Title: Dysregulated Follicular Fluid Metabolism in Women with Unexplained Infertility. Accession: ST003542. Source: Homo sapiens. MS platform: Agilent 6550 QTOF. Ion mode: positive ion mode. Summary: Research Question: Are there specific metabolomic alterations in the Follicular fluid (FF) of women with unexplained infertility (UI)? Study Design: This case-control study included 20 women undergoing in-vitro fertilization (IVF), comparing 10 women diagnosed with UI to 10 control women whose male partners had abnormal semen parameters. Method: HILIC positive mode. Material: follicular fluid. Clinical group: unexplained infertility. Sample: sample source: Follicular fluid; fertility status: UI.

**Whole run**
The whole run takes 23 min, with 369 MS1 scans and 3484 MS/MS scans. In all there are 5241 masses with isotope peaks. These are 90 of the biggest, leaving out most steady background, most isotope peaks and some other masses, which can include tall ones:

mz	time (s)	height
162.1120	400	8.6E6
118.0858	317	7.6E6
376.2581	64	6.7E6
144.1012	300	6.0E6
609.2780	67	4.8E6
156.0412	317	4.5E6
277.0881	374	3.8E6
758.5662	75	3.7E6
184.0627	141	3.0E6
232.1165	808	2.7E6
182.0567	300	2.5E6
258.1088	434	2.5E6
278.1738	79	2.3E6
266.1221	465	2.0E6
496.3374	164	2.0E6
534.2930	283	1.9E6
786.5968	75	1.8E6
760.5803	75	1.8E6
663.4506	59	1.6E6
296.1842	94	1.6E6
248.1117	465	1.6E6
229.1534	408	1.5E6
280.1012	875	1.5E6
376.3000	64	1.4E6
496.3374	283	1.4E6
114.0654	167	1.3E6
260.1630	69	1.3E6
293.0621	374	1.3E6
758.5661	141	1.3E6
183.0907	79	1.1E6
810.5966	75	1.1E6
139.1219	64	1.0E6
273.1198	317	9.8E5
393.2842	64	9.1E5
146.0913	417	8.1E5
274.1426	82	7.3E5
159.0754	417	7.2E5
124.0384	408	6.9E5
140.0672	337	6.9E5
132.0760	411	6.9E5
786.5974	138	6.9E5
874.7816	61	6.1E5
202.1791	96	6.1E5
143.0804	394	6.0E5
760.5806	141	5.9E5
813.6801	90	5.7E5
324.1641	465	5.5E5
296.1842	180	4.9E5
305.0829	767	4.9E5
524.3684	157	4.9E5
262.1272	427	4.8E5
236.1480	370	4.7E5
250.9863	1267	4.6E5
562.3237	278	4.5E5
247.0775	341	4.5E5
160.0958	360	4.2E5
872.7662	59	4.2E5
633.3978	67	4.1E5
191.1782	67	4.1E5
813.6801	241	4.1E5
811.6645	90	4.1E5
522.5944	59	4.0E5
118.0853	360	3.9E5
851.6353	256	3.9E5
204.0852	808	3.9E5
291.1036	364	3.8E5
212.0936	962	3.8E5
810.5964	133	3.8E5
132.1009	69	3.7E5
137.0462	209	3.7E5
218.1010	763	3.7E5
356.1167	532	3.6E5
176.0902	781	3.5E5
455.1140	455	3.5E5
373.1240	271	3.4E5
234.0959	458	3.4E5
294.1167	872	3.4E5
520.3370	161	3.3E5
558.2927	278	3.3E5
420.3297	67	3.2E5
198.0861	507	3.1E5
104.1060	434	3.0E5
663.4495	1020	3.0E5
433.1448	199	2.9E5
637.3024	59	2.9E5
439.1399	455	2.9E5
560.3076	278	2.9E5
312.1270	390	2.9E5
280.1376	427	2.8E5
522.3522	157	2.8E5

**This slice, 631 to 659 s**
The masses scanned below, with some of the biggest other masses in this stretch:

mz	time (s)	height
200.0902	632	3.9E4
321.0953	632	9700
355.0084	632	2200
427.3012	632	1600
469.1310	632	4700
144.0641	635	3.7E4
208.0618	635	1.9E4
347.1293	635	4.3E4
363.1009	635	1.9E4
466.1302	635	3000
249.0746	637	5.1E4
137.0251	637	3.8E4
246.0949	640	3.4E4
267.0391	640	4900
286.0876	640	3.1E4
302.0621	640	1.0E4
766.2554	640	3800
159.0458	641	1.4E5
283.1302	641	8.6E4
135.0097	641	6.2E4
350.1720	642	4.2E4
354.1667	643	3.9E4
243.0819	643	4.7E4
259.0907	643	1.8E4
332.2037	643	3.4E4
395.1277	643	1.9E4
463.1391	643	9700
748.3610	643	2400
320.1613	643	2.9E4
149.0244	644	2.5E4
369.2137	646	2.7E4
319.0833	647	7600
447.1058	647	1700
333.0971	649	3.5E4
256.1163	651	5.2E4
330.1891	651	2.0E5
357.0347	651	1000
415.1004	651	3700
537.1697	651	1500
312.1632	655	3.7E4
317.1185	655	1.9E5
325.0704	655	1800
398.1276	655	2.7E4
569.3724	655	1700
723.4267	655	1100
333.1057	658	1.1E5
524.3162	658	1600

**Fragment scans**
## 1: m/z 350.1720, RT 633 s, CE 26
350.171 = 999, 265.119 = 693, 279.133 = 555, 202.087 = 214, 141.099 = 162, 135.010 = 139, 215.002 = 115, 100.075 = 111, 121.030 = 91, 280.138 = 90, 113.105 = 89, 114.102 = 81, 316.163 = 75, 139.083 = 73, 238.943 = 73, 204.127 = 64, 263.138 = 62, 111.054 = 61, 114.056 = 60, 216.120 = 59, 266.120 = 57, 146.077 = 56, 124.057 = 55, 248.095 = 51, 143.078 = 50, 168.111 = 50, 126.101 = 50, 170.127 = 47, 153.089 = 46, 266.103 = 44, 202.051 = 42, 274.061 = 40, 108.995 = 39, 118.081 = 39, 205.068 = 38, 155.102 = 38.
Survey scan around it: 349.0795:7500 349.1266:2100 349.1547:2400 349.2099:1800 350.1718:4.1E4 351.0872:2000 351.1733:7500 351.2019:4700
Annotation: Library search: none. Formula: undetermined. Small ions: 170.127 C8H16N3O+, 126.101 C6H12N3+, 111.054 C5H7N2O+, 100.075 C5H10NO+.

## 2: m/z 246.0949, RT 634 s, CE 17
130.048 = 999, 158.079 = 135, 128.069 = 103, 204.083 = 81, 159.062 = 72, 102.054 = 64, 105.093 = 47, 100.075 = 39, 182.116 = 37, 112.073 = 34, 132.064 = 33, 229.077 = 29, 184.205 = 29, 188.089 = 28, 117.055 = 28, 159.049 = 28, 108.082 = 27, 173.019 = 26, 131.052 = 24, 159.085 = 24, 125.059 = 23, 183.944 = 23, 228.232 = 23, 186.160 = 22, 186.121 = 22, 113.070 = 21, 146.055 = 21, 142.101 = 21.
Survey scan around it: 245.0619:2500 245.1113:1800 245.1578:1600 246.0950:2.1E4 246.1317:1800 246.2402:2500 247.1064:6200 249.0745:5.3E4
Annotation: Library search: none. Formula candidates: C10H16NO6+, score 0.32. Small ions: 130.048 C5H8NO3+, 102.054 C4H8NO2+.

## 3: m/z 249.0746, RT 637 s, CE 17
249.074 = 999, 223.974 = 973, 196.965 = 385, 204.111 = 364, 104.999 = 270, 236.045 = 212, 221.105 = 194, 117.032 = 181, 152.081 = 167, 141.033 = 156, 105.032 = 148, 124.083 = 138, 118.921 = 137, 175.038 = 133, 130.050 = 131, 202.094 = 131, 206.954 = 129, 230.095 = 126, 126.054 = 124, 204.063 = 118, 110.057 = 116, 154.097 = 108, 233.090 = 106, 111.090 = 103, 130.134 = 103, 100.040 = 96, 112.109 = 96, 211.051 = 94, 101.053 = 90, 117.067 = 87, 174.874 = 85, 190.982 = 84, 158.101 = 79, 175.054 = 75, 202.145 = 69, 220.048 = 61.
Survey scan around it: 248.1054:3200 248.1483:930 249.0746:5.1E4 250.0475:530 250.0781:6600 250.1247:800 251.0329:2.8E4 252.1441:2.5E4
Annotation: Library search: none. Formula: undetermined. Mass differences fit C5H8O4 to 117.032. Small ions: 152.081 C7H10N3O+.

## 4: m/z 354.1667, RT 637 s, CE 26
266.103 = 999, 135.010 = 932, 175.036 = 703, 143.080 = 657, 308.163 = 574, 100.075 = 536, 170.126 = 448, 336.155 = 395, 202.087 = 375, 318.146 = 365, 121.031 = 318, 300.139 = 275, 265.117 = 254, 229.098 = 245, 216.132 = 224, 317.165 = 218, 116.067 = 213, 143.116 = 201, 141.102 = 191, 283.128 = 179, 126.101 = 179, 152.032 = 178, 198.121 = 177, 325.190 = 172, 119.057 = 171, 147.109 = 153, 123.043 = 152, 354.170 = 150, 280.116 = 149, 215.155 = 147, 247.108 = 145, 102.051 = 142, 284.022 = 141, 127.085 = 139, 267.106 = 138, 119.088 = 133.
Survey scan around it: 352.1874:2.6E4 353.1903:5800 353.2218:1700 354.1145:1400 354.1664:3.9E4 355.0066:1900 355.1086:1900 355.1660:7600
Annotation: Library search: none. Formula: undetermined. Mass differences fit H2O to 336.155, 2 H2O to 318.146. Small ions: 143.116 C7H15N2O+, 143.080 C6H11N2O2+, 126.101 C6H12N3+, 123.043 C7H7O2+, 100.075 C5H10NO+.

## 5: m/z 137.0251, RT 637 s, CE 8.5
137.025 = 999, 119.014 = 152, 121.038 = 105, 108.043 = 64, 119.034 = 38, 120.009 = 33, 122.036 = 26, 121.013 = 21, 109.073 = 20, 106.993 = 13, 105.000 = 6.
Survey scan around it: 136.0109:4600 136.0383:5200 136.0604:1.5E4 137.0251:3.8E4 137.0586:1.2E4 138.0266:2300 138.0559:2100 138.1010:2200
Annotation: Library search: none. Formula: undetermined. Mass differences fit H2O to 119.014.

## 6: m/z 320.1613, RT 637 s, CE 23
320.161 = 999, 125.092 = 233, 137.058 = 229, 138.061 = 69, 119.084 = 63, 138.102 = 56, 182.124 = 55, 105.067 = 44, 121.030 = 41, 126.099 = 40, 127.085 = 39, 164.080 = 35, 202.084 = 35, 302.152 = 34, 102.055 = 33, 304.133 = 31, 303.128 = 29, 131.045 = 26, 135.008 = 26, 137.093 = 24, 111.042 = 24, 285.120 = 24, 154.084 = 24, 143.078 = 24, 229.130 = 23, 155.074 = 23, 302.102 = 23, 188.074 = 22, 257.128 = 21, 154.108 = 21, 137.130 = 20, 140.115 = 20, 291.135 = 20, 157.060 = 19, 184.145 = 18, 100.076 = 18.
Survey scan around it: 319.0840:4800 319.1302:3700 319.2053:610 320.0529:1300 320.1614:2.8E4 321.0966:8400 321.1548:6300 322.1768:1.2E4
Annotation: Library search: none. Formula: undetermined. Small ions: 157.060 C6H9N2O3+, 154.084 C8H12NO2+, 137.058 C8H9O2+.

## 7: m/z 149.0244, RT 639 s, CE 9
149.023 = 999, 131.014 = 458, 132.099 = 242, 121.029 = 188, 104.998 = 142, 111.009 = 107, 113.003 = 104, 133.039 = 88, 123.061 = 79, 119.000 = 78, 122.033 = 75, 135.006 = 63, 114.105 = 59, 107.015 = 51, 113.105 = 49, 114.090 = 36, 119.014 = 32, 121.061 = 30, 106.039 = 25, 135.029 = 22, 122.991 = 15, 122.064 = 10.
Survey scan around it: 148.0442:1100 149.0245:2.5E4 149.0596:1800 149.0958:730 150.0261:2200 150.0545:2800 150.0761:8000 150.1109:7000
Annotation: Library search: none. Formula: undetermined. Mass differences fit H2O to 131.014, CO to 121.029, 2 H2O to 113.003.

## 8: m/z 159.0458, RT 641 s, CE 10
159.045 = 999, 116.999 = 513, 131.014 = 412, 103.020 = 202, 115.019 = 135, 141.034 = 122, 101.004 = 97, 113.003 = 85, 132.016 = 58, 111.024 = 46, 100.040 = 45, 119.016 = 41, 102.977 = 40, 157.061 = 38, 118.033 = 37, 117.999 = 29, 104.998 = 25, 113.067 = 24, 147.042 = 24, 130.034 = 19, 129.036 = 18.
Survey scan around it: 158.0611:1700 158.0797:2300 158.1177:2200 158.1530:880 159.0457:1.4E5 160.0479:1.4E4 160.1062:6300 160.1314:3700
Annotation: Best ion formula, uncertain: C7H11O2S+. May be an in-source fragment.

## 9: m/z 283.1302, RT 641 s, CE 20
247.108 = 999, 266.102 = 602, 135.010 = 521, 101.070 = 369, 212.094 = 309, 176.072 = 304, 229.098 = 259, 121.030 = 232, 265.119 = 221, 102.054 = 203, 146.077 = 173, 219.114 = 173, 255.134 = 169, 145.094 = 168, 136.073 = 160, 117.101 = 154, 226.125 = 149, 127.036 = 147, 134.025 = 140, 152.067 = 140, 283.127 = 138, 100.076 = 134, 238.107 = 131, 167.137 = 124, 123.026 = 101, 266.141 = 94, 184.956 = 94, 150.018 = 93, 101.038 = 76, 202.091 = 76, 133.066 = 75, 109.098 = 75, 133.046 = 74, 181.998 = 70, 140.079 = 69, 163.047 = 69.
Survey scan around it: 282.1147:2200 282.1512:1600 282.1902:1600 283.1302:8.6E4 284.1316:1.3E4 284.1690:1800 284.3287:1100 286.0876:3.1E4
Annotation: C10H23N2O5S+; most likely C10H22N2O5S as [M+H]+. No structure assigned.

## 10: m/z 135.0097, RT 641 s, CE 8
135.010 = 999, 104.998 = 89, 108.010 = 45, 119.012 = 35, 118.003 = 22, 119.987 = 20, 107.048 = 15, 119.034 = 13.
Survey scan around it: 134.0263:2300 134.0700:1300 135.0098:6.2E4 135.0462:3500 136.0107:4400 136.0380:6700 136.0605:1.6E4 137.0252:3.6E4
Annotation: Best ion formula, uncertain: C4H7O3S+. May be an in-source fragment.

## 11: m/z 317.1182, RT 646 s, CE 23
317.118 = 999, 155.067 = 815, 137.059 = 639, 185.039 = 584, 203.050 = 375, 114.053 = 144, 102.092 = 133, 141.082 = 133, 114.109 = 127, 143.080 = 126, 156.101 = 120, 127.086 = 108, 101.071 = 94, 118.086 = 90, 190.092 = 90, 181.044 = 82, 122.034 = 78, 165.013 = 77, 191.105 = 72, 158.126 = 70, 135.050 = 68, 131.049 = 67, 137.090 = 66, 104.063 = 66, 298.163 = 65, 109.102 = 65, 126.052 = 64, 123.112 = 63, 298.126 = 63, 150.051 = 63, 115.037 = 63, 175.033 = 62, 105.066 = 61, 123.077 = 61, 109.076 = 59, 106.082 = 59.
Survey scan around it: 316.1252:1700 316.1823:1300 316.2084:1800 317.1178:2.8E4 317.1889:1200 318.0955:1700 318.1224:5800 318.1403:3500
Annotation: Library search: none. Formula: undetermined. Mass differences fit C6H10O5 to 155.067. Small ions: 114.053 C5H8NO2+.

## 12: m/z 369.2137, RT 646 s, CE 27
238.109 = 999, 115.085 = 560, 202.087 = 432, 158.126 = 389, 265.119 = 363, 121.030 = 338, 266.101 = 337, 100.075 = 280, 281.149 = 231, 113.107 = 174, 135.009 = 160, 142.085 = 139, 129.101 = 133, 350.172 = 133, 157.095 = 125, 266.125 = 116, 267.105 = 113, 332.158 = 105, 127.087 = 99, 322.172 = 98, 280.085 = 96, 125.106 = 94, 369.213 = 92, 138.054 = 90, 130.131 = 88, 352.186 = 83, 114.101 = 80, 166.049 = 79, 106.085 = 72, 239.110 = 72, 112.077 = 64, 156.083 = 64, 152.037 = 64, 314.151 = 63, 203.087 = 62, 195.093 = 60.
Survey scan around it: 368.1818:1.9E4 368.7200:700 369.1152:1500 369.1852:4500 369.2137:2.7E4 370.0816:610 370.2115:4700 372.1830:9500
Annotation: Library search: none. Formula: undetermined. Small ions: 142.085 C7H12NO2+, 129.101 C6H13N2O+, 125.106 C7H13N2+, 115.085 C5H11N2O+, 113.107 C6H13N2+.

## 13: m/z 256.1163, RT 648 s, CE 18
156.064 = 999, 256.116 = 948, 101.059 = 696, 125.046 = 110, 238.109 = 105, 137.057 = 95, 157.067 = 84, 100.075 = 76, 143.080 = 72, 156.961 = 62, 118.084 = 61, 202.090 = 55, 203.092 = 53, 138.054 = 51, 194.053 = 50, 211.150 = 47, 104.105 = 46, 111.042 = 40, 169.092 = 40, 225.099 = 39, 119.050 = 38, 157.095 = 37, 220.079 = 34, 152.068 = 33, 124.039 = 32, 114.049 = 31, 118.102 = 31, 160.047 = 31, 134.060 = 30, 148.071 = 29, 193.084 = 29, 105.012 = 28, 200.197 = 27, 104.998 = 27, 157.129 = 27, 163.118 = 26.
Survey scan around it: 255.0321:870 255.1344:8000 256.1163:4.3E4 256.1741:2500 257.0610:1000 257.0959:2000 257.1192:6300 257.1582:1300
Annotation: Fragment formulas: 156.064 C7H10NO3+, 101.059 C5H9O2+. Best ion formula, uncertain: C12H18NO5+.

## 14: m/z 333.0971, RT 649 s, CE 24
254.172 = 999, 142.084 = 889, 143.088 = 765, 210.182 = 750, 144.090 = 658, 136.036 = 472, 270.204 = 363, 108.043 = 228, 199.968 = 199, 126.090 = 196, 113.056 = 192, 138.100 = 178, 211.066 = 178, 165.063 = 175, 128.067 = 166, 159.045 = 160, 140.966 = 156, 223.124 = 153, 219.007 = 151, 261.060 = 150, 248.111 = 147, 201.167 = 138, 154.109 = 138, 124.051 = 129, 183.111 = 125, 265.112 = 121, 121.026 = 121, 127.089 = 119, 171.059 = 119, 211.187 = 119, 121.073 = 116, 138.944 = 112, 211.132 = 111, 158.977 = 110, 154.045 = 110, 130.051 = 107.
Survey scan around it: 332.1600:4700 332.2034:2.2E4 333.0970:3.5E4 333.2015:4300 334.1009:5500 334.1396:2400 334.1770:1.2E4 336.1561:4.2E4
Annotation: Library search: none. Formula: undetermined. Small ions: 126.090 C7H12NO+, 108.043 C6H6NO+.

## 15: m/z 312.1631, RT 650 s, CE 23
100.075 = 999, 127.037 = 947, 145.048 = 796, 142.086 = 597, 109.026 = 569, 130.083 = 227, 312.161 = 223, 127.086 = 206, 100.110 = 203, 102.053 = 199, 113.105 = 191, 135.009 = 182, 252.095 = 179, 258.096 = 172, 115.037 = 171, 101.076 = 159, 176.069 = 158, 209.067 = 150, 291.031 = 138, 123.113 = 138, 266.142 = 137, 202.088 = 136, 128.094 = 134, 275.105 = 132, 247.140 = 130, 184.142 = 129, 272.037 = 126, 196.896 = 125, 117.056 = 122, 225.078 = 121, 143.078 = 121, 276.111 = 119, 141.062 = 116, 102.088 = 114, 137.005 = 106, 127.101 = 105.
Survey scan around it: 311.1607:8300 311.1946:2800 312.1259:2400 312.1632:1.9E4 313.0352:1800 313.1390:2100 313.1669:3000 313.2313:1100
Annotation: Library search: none. Formula: undetermined. Small ions: 127.086 C6H11N2O+, 102.053 C4H8NO2+, 100.075 C5H10NO+.

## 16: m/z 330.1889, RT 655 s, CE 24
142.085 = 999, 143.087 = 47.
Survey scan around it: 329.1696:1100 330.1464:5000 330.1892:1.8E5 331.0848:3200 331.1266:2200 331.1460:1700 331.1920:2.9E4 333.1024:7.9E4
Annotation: Ion formula C16H28NO6+; adduct and structure open.

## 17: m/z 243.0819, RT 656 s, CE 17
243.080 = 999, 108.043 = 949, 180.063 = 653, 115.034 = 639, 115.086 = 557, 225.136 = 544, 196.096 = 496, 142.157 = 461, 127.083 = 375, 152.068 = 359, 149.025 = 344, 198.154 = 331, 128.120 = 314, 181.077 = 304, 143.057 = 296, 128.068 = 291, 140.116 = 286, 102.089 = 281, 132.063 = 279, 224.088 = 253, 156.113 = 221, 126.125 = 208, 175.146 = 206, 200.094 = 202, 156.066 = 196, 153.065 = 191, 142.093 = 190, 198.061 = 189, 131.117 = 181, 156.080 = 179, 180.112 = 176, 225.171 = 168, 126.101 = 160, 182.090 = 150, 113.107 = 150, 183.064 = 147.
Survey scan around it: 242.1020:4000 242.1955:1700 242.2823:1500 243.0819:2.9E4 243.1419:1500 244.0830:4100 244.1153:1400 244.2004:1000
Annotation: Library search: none. Formula: undetermined. Mass differences fit CH3NO to 198.061. Small ions: 108.043 C6H6NO+.

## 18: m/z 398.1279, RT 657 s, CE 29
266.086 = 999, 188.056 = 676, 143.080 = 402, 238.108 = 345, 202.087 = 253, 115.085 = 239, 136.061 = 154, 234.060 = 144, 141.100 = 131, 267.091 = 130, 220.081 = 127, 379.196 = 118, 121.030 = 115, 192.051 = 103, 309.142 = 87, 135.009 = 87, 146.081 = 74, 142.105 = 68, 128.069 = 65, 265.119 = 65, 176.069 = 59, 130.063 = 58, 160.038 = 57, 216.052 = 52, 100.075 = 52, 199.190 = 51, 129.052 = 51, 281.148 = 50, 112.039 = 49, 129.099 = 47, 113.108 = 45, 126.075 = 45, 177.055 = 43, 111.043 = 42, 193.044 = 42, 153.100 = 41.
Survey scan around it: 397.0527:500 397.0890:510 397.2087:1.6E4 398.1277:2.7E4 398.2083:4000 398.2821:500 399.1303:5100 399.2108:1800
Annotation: C15H20N5O8+; most likely C15H19N5O8 as [M+H]+. No structure assigned.
Chance of each structure for C15H19N5O8 [M+H]+:
  CC(C(=O)O)C(Nc1ncnc2c1ncn2C1OC(CO)C(O)C1O)C(=O)O (0.20)
  COC(=O)CC(Nc1ncnc2c1ncn2C1OC(CO)C(O)C1O)C(=O)O (in silico) (0.05)
  other (0.75)

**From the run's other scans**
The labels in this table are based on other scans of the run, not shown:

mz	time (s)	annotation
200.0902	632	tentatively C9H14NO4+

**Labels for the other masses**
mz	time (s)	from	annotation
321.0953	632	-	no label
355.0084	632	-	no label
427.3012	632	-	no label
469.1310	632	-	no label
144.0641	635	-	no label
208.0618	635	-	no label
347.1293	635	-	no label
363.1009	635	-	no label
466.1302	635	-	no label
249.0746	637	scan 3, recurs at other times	no label (perhaps background, or a peak's tail)
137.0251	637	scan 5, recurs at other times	no label (perhaps background, or a peak's tail)
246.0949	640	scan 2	no label
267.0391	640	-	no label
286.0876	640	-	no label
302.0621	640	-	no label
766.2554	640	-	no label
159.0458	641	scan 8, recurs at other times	tentatively C7H11O2S+ (perhaps background, or a peak's tail)
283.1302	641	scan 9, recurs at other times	probably C10H22N2O5S [M+H]+ (perhaps background, or a peak's tail)
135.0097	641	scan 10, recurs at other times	tentatively C4H7O3S+ (perhaps background, or a peak's tail)
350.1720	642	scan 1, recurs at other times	no label (perhaps background, or a peak's tail)
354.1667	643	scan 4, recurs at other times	no label (perhaps background, or a peak's tail)
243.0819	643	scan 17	no label
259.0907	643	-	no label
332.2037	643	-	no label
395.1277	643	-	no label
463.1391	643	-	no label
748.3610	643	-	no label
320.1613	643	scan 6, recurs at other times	no label (perhaps background, or a peak's tail)
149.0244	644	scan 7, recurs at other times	no label (perhaps background, or a peak's tail)
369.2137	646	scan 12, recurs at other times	no label (perhaps background, or a peak's tail)
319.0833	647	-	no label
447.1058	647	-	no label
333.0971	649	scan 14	no label
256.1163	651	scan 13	tentatively C12H18NO5+
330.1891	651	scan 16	C16H28NO6+
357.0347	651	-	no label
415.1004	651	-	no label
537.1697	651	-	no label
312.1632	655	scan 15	no label
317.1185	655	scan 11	no label
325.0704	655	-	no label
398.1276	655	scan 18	probably C15H19N5O8 [M+H]+
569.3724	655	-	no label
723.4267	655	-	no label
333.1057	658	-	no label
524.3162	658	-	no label